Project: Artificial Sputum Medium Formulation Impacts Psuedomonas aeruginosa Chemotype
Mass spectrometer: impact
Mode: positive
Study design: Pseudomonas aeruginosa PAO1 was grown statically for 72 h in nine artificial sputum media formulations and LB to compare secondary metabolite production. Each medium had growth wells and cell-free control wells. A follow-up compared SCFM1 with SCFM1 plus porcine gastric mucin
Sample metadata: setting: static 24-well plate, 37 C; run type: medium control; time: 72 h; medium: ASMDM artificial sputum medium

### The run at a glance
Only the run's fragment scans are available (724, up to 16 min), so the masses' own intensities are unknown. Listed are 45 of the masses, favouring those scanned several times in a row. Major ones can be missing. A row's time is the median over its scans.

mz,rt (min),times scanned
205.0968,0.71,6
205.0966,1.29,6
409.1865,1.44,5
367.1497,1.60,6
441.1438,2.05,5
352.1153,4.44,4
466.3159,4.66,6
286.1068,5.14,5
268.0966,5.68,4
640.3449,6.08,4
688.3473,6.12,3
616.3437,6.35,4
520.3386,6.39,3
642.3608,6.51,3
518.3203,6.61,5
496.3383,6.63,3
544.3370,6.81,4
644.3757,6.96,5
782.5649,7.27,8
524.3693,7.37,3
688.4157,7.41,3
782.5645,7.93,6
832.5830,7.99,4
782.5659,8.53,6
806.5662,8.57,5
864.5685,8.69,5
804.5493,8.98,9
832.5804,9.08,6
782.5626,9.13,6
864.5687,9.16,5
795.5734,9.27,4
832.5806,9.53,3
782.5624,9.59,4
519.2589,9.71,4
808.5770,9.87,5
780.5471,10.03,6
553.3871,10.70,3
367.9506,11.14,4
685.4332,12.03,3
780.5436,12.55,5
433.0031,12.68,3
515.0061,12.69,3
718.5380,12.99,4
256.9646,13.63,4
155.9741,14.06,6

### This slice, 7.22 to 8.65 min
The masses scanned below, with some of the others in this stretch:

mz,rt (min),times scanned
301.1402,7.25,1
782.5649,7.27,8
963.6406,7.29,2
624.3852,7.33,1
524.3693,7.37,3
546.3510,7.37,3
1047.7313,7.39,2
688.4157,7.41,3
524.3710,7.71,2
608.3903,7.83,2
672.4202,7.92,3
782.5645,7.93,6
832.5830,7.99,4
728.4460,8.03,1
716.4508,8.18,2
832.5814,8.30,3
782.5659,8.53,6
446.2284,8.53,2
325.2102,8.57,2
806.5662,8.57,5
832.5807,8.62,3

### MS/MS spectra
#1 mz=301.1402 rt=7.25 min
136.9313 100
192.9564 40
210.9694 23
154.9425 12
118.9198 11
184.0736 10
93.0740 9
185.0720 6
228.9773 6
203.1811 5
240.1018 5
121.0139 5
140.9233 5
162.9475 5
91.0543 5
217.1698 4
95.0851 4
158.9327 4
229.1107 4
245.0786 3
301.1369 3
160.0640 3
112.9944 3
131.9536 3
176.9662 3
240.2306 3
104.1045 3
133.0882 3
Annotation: The ion is C16H22NaO4+. Another ion of the same compound would help confirm this. Some main peaks are unassigned, so the spectrum may be mixed.

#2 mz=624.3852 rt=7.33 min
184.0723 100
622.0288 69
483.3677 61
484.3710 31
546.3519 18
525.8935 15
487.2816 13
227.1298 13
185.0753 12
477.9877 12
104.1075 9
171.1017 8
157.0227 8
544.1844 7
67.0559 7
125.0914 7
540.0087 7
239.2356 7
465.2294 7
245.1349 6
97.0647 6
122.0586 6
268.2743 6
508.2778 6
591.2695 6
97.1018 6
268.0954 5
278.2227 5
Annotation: Best ion formula, uncertain: C30H59NO10P+.
Annotated peaks:
- 97.0647 = C6H9O+
- 97.1018 = C7H13+
- 104.1075 = C5H14NO+
- 122.0586 = C7H8NO+
- 171.1017 = C9H15O3+
- 227.1298 = C15H17NO+•
- 239.2356 = C16H31O+
- 483.3677 = C28H51O6+ (loss of C2H8NO4P)
- 484.3710 = C24H55NO6P+ (loss of C6H4O4)
- 546.3519 = C28H53NO7P+ (loss of C2H6O3)

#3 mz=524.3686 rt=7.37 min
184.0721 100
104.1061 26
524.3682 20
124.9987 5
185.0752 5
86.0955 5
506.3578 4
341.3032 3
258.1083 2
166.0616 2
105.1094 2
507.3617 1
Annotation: LPC 18:0, C26H54NO7P, [M+H]+; lysophosphatidylcholine by its class-specific fragments.
Annotated peaks:
- 86.0955 = C5H12N+
- 104.1061 = C5H14NO+
- 124.9987 = C2H6O4P+
- 524.3682 = C26H55NO7P+ precursor

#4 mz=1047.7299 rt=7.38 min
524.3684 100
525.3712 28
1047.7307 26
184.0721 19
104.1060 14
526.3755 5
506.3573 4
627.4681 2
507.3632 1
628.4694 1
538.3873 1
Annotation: Appears at about the same time as scan 3, and the two masses fit one molecule, C26H54NO7P, as [M+H]+ there and [2M+H]+ here. The ion is then C52H109N2O14P2+.

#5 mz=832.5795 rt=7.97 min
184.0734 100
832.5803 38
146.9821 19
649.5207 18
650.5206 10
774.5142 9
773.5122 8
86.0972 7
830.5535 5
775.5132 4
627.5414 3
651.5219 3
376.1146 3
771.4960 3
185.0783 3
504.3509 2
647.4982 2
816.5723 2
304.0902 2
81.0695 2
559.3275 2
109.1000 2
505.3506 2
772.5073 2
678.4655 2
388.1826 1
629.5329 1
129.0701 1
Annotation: Best ion formula, uncertain: C46H84NNaO8P+.
Annotated peaks:
- 86.0972 = C5H12N+
- 146.9821 = C2H5NaO4P+
- 649.5207 = C43H69O4+
- 832.5803 = C46H84NNaO8P+ precursor

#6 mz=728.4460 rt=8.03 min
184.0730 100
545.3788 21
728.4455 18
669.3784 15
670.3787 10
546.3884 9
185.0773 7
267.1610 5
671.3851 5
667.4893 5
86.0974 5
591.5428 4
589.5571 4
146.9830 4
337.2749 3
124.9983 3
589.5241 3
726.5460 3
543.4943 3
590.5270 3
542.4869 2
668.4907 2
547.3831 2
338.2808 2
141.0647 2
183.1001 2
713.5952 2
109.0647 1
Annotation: Best ion formula, uncertain: C36H68NNaO10P+. A better scan would help confirm this.
Annotated peaks:
- 671.3851 = C33H61NaO10P+ (loss of C3H7N)
- 728.4455 = C36H68NNaO10P+ precursor

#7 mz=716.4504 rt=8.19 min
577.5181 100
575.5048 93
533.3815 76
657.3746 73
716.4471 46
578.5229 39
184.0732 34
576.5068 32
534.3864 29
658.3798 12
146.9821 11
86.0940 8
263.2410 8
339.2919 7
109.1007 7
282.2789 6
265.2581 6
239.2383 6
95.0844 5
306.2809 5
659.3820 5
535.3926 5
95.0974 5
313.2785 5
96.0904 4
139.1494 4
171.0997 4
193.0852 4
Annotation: Best ion formula, uncertain: C35H68NNaO10P+.

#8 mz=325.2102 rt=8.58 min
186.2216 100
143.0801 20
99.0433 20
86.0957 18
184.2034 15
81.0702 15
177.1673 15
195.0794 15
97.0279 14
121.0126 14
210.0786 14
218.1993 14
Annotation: Ranked ion formulas (unconfirmed): C17H29N2O4+ 0.28.

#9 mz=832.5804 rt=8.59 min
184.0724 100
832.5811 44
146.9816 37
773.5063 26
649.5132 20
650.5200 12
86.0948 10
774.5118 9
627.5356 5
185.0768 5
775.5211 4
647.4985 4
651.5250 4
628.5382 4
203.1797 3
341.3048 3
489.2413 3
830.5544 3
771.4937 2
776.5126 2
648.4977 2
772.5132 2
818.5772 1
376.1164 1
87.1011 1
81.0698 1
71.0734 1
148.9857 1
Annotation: Best ion formula, uncertain: C46H84NNaO8P+. Likely class: Glycerophospholipids.
Annotated peaks:
- 86.0948 = C5H12N+
- 146.9816 = C2H5NaO4P+
- 773.5063 = C43H75NaO8P+ (loss of C3H9N)
- 775.5211 = C43H77NaO8P+ (loss of C3H7N)
- 832.5811 = C46H84NNaO8P+ precursor

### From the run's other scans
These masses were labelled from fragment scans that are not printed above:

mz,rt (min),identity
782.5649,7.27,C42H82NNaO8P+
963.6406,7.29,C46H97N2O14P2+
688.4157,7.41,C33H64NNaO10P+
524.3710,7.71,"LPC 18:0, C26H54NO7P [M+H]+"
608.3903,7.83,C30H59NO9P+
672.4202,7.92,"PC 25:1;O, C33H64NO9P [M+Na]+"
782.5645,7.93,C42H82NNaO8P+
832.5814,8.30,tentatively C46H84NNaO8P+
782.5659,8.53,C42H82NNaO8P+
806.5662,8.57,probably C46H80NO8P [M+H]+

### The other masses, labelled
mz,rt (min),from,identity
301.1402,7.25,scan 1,probably C16H22NaO4+ (the spectrum may be mixed)
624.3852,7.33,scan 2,tentatively C30H59NO10P+
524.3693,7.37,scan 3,"LPC 18:0, C26H54NO7P [M+H]+"
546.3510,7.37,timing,probably [M+Na]+ of the molecule that gives 524.3693 (LPC 18:0)
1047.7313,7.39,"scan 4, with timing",probably [2M+H]+ of the molecule that gives 524.3693 (LPC 18:0)
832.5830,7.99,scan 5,tentatively C46H84NNaO8P+
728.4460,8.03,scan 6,tentatively C36H68NNaO10P+
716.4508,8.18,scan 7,tentatively C35H68NNaO10P+
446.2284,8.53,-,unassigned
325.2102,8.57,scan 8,unassigned
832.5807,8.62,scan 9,tentatively C46H84NNaO8P+

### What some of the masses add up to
- At 7.37 min, 3 masses probably come from one molecule, LPC 18:0 (C26H54NO7P): 524.3693 [M+H]+, 546.3510 [M+Na]+ and 1047.7313 [2M+H]+.